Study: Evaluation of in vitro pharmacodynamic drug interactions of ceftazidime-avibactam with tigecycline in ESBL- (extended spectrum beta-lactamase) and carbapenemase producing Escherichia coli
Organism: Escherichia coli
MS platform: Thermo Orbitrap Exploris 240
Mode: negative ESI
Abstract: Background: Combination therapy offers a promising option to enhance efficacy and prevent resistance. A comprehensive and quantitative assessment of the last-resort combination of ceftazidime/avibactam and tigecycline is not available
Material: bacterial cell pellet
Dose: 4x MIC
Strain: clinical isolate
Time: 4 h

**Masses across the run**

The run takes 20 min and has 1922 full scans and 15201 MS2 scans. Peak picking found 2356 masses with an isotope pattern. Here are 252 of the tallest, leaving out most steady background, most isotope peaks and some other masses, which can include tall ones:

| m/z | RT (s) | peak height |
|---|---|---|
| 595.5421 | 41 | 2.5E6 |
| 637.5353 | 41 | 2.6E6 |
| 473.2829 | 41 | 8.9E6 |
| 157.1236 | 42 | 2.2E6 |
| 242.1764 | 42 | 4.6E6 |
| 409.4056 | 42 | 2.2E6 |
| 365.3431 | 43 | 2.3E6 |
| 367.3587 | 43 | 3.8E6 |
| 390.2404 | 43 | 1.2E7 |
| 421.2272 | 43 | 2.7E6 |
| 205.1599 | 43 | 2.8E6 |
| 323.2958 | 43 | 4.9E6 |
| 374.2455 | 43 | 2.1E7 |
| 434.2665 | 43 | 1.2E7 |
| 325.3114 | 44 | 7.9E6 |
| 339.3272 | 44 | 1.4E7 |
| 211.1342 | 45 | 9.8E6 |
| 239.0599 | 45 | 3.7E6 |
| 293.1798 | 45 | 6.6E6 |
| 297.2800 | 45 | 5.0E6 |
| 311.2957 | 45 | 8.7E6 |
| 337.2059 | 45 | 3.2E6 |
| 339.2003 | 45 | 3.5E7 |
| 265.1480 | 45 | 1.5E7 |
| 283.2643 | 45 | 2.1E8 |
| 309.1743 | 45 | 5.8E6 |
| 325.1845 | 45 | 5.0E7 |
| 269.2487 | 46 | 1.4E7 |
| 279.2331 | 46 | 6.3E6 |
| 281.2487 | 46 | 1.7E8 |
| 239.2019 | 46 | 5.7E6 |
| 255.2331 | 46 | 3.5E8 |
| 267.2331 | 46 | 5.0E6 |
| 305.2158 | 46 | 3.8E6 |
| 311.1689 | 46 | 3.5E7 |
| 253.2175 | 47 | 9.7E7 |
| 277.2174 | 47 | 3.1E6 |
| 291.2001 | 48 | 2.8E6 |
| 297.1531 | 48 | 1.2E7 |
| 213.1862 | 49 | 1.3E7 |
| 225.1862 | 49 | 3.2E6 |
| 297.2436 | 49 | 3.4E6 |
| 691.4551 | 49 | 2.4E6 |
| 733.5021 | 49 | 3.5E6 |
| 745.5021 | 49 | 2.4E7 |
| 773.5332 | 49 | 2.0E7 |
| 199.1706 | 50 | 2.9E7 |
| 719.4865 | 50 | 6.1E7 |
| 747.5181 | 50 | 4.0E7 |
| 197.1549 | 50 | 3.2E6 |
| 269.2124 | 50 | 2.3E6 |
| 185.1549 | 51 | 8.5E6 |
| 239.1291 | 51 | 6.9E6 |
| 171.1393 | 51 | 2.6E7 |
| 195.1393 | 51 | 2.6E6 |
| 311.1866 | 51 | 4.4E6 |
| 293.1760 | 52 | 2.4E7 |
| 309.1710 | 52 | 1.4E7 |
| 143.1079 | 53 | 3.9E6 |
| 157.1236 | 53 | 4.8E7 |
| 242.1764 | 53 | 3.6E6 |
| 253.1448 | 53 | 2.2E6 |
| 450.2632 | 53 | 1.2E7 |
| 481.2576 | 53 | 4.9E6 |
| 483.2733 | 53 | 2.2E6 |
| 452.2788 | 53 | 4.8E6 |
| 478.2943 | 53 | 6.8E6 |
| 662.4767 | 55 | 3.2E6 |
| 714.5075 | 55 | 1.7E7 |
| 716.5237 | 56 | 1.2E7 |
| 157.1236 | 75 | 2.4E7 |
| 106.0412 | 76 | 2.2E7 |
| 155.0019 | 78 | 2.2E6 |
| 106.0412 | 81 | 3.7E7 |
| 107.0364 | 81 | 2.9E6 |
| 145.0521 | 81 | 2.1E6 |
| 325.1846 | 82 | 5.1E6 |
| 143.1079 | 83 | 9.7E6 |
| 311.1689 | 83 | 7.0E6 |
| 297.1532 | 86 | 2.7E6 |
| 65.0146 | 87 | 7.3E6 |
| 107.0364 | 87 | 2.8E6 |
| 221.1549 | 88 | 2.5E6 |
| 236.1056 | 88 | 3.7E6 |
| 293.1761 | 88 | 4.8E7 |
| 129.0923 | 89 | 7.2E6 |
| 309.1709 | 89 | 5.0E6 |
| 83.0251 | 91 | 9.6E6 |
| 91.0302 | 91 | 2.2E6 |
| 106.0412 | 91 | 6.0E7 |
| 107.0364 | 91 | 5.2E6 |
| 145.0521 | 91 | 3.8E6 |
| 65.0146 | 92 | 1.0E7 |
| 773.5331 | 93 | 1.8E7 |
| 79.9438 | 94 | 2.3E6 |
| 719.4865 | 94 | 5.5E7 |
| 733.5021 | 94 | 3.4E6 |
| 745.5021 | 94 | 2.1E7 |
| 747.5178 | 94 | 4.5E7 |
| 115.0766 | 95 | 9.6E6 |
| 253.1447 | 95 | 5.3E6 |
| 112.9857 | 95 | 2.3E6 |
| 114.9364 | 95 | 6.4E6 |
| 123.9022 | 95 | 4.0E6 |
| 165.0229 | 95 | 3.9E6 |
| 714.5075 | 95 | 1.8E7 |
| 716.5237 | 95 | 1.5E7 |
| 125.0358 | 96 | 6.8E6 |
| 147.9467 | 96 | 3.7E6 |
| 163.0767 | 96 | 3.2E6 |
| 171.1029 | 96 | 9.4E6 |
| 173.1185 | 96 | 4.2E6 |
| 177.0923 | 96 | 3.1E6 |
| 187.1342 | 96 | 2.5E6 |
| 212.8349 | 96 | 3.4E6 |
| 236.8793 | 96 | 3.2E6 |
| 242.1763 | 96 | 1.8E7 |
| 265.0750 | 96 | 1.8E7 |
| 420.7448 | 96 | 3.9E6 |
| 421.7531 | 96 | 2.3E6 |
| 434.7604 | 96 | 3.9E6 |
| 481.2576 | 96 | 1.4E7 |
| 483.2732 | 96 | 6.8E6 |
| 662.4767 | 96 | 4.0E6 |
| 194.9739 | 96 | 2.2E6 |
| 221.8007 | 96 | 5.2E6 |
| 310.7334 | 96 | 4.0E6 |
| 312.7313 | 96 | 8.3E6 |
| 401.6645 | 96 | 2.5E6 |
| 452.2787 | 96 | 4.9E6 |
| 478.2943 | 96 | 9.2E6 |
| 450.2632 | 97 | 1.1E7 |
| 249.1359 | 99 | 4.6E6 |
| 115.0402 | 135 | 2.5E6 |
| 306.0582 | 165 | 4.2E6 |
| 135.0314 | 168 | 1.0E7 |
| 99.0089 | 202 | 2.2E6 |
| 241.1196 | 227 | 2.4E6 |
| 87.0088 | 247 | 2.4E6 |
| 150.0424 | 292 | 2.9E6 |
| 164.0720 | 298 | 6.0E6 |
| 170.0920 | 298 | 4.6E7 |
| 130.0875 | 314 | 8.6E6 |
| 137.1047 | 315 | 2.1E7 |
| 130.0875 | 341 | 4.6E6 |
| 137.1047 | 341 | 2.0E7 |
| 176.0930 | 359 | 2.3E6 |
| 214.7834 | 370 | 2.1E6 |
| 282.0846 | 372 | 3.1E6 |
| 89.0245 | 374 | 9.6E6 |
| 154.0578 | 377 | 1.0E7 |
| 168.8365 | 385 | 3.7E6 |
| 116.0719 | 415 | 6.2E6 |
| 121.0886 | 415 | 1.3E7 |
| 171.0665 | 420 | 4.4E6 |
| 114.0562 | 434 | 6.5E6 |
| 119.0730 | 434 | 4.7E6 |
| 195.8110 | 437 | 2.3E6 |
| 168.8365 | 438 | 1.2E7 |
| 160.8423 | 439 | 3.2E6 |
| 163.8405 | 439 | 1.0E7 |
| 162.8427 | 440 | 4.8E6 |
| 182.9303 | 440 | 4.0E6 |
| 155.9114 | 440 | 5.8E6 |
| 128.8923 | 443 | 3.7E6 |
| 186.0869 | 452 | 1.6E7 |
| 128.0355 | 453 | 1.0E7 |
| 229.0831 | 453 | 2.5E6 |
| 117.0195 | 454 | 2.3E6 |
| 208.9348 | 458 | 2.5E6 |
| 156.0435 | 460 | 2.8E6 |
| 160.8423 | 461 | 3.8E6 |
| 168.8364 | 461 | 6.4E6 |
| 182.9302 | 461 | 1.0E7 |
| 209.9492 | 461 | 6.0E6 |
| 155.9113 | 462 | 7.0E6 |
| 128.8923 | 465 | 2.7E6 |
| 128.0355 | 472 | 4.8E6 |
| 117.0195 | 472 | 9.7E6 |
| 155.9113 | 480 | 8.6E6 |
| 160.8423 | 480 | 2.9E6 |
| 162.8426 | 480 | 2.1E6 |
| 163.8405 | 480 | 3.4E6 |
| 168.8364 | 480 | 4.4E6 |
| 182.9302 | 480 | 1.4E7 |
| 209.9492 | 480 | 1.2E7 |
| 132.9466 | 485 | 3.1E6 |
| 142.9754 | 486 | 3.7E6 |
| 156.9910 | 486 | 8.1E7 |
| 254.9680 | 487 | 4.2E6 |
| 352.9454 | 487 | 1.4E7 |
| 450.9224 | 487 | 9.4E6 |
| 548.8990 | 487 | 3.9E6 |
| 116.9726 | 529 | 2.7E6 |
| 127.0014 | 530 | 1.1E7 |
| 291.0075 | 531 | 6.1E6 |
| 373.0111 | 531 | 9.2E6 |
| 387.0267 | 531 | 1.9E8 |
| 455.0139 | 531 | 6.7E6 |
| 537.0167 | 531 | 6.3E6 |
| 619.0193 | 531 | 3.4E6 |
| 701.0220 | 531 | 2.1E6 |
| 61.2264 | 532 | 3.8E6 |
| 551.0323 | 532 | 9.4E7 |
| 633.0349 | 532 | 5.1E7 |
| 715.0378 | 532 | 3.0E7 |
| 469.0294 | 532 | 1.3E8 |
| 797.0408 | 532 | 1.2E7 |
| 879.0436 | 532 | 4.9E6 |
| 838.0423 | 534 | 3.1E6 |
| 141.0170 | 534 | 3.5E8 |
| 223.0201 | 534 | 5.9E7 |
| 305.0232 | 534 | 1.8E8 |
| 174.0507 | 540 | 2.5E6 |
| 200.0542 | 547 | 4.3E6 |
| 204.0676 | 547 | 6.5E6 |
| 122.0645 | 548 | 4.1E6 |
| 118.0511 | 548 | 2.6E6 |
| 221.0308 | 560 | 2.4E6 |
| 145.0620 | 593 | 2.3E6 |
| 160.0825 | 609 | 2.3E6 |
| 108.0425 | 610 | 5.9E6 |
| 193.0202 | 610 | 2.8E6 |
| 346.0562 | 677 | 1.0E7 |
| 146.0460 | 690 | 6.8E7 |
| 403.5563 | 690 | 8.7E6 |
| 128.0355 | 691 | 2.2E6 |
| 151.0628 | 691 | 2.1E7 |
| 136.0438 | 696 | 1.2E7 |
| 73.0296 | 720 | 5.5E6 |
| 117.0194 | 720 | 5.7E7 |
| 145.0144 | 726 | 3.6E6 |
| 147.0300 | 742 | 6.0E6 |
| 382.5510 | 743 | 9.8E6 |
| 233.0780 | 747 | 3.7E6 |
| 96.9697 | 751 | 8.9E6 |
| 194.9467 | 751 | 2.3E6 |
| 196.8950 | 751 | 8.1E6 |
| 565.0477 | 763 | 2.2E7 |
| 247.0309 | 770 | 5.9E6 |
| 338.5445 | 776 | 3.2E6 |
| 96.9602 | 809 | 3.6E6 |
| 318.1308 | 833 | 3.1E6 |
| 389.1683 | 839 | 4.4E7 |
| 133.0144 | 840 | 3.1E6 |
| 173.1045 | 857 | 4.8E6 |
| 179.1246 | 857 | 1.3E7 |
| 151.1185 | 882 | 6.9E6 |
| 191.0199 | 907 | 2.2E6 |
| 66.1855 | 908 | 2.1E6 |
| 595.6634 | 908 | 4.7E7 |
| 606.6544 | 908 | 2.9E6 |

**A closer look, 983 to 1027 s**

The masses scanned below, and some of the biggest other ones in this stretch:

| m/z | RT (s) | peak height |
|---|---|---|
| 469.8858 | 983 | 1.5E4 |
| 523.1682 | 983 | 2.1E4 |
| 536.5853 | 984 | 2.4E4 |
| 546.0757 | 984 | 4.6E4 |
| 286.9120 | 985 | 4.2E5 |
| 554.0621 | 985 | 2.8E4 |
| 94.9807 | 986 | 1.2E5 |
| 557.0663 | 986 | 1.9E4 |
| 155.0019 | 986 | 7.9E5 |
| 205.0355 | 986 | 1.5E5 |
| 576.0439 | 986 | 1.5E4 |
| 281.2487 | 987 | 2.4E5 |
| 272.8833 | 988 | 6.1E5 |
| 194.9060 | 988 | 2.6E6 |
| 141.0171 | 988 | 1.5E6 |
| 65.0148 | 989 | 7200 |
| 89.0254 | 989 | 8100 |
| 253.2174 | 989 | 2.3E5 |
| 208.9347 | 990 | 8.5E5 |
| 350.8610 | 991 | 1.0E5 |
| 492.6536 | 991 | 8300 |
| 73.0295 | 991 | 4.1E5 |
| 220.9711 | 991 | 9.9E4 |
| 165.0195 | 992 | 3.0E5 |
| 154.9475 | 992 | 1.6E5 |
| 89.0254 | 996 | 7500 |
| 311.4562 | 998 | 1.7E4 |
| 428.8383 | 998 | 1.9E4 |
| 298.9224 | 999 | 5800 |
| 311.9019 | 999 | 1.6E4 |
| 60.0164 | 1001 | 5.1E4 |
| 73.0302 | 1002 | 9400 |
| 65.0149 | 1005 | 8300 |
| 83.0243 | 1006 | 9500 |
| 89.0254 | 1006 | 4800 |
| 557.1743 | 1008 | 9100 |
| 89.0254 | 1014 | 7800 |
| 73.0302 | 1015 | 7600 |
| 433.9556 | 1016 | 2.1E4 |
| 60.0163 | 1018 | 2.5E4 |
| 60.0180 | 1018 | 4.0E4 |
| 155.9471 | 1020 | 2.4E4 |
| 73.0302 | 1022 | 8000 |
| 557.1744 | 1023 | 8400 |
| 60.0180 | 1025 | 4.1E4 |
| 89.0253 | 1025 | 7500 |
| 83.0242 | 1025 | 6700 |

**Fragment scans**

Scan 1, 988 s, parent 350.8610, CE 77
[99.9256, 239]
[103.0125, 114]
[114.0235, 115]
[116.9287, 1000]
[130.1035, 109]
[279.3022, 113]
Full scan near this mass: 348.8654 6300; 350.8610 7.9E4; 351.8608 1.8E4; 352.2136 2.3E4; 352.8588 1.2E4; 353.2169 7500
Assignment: Reads as inorganic or metal-containing ion. A better scan would help confirm this. Confidence 0.78.

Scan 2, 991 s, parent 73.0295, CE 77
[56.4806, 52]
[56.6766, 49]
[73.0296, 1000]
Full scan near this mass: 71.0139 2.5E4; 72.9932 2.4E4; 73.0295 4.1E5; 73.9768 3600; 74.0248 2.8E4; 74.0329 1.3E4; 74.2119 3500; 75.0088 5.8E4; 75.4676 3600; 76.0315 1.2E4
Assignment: Composition C3H5O2-; not identified further. A better scan would help confirm this.

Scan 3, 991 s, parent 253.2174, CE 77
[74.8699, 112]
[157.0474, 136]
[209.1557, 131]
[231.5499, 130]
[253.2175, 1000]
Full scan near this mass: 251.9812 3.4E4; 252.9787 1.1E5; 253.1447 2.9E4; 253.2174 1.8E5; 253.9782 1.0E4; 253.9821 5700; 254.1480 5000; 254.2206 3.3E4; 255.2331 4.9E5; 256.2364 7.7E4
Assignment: Composition C16H29O2-; not identified further. A better scan would help confirm this.

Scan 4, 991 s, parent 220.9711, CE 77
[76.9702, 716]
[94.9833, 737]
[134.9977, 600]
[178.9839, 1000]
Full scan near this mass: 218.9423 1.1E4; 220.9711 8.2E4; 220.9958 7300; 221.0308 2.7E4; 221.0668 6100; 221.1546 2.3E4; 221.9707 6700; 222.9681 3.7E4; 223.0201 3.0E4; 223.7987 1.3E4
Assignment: Reads as inorganic or metal-containing ion. Confidence 0.65.

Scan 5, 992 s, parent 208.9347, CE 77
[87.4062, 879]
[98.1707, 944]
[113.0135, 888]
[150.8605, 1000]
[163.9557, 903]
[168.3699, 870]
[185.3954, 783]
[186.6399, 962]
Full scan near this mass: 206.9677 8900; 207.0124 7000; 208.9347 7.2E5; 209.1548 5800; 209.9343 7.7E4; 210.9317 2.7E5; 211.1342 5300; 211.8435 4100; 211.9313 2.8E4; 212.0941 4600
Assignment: Ion formula probably C5H3Cl2N2OS-. A better scan would help confirm this. Some main peaks are unassigned, so the spectrum may be mixed.

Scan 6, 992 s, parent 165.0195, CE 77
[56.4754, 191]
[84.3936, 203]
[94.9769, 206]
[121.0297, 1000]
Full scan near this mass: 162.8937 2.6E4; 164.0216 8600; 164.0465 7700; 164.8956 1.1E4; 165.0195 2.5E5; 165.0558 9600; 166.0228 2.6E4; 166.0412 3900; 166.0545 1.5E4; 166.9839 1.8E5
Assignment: C8H5O4-; most likely C8H6O4 as [M-H]-. No structure assigned. A better scan would help confirm this. Confidence 0.83.

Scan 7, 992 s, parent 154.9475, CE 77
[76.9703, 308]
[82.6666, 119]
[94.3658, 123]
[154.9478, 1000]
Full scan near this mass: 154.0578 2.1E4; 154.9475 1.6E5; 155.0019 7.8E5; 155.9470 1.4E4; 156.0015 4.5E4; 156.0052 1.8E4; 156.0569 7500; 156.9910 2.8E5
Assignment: Composition C2H3O4S2-; not identified further. A better scan would help confirm this. Confidence 0.91. The spectrum may be mixed.

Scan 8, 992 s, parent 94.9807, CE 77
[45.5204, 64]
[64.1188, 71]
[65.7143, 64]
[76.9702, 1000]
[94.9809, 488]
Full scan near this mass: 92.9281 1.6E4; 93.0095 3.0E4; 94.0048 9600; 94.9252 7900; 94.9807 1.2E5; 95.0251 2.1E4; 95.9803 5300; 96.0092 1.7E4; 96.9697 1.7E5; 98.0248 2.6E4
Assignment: Composition CH3O3S-; not identified further. A better scan would help confirm this. Confidence 0.98.
Structure candidates for CH4O3S [M-H]-, most likely first: Methanesulfonic acid, CS(=O)(=O)O 22%; C=S(=O)(O)O 5%; hydroxymethanesulfinic acid, O=S(O)CO 3%; something else 70%

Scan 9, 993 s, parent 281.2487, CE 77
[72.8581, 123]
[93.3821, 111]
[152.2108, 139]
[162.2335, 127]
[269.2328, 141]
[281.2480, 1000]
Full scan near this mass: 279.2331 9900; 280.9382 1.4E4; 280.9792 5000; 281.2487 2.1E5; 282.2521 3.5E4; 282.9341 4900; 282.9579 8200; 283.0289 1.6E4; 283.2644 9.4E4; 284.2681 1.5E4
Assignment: Composition C18H33O2-; not identified further. A better scan would help confirm this.

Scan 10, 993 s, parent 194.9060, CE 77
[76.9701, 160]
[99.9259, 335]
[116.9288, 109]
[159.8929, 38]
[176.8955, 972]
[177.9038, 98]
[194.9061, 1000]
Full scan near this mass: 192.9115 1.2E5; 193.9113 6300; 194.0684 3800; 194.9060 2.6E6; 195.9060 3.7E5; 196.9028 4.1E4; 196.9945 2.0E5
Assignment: Reads as inorganic or metal-containing ion. Confidence 0.80.

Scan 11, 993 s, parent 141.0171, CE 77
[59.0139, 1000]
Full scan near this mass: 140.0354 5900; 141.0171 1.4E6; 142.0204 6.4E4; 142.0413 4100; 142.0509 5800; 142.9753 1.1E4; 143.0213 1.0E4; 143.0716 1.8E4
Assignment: Ion formula probably C4H6NaO4-. Another ion of the same compound would help confirm this. Confidence 0.88.

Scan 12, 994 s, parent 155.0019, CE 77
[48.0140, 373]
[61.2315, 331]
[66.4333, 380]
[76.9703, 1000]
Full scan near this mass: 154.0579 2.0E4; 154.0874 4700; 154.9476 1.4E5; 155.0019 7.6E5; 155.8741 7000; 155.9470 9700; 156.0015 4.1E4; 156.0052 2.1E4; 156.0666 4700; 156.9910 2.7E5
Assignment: Ion formula probably C3H7O5S-. A better scan would help confirm this.

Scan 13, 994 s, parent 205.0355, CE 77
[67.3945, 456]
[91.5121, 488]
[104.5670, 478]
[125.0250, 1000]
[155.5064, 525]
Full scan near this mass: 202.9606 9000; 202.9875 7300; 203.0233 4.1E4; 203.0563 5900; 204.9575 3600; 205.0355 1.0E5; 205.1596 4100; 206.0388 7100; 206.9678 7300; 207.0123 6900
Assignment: Composition C7H9O7-; not identified further. A better scan would help confirm this. Some main peaks are unassigned, so the spectrum may be mixed.

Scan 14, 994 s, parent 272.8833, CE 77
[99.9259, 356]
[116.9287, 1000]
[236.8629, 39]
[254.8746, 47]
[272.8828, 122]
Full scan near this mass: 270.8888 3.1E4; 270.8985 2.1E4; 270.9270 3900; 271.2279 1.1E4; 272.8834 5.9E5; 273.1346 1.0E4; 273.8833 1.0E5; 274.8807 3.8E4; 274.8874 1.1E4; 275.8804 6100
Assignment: Reads as inorganic or metal-containing ion. A better scan would help confirm this. Confidence 0.78.

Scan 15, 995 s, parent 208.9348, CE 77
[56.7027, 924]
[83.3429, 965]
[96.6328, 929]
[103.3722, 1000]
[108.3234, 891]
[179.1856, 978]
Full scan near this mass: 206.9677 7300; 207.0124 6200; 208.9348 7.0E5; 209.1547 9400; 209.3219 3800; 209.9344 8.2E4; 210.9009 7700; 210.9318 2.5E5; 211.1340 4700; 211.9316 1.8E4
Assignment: Ion formula probably C5H3Cl2N2OS-. A better scan would help confirm this. Some main peaks are unassigned, so the spectrum may be mixed.

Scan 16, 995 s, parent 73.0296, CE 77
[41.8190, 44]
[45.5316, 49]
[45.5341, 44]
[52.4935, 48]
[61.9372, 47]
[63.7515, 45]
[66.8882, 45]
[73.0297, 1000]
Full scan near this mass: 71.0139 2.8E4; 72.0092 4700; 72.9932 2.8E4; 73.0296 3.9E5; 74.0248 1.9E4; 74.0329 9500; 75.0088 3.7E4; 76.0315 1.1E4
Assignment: Composition C3H5O2-; not identified further. A better scan would help confirm this.

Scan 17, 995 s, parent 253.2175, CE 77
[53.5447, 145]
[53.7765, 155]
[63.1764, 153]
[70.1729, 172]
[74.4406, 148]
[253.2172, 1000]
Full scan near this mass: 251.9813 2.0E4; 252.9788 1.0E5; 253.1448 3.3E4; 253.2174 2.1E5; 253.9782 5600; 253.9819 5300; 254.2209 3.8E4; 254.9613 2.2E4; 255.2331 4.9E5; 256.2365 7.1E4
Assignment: Composition C16H29O2-; not identified further. A better scan would help confirm this.

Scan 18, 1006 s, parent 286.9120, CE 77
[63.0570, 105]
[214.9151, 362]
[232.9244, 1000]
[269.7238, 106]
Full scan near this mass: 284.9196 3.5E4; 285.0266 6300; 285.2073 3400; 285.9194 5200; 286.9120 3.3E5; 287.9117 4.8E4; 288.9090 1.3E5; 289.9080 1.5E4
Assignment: Reads as inorganic or metal-containing ion. Confidence 0.65.

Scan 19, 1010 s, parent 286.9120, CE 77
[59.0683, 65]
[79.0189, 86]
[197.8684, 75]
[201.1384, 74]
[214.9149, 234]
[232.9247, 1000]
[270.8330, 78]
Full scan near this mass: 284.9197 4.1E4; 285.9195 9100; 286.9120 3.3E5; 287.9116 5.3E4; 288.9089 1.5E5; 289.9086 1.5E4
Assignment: Reads as inorganic or metal-containing ion. Confidence 0.65.

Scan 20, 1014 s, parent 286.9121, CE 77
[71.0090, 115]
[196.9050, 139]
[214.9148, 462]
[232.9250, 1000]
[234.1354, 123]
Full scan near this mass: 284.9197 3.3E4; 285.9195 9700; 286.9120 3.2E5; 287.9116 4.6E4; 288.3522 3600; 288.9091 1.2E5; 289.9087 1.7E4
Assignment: Reads as inorganic or metal-containing ion. Confidence 0.65.

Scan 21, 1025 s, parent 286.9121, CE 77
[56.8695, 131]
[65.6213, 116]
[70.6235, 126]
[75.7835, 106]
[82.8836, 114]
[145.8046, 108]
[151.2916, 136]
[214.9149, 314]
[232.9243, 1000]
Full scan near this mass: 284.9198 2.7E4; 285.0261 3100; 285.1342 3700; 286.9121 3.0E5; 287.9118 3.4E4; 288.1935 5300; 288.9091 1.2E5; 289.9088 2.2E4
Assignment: Reads as inorganic or metal-containing ion. A better scan would help confirm this. Confidence 0.78.

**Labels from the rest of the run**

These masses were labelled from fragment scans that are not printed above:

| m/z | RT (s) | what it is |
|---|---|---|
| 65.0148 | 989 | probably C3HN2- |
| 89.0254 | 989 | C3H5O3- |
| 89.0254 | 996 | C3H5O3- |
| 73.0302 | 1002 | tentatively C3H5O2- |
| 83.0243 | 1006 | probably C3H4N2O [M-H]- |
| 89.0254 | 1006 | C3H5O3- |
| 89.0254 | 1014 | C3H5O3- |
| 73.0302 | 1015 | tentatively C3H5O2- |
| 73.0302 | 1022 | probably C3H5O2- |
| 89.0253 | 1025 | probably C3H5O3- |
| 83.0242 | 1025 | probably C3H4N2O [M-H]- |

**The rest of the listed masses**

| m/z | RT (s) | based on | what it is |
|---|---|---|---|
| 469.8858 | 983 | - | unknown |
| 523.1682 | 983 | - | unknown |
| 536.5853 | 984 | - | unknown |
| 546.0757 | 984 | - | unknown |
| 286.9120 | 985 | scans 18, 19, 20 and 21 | probably an inorganic or metal-containing ion |
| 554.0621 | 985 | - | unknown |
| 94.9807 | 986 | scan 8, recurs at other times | probably CH3O3S- (perhaps background, or a peak's tail) |
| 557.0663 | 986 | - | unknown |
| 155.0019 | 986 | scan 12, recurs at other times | tentatively C3H7O5S- (perhaps background, or a peak's tail) |
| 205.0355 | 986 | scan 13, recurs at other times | probably C7H9O7- (the spectrum may be mixed) (perhaps background, or a peak's tail) |
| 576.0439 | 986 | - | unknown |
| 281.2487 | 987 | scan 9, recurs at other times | probably C18H33O2- (perhaps background, or a peak's tail) |
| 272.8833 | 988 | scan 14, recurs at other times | probably an inorganic or metal-containing ion (perhaps background, or a peak's tail) |
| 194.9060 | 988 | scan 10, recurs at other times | probably an inorganic or metal-containing ion (perhaps background, or a peak's tail) |
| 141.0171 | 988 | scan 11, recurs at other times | tentatively C4H6NaO4- (perhaps background, or a peak's tail) |
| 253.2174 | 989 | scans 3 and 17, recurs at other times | probably C16H29O2- (perhaps background, or a peak's tail) |
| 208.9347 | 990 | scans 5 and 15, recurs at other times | tentatively C5H3Cl2N2OS- (the spectrum may be mixed) (perhaps background, or a peak's tail) |
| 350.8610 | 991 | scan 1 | probably an inorganic or metal-containing ion |
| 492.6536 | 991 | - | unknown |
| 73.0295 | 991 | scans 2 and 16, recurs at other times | probably C3H5O2- (perhaps background, or a peak's tail) |
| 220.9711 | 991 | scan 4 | probably an inorganic or metal-containing ion |
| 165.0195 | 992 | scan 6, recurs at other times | probably C8H6O4 [M-H]- (perhaps background, or a peak's tail) |
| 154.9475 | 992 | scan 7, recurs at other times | probably C2H3O4S2- (the spectrum may be mixed) (perhaps background, or a peak's tail) |
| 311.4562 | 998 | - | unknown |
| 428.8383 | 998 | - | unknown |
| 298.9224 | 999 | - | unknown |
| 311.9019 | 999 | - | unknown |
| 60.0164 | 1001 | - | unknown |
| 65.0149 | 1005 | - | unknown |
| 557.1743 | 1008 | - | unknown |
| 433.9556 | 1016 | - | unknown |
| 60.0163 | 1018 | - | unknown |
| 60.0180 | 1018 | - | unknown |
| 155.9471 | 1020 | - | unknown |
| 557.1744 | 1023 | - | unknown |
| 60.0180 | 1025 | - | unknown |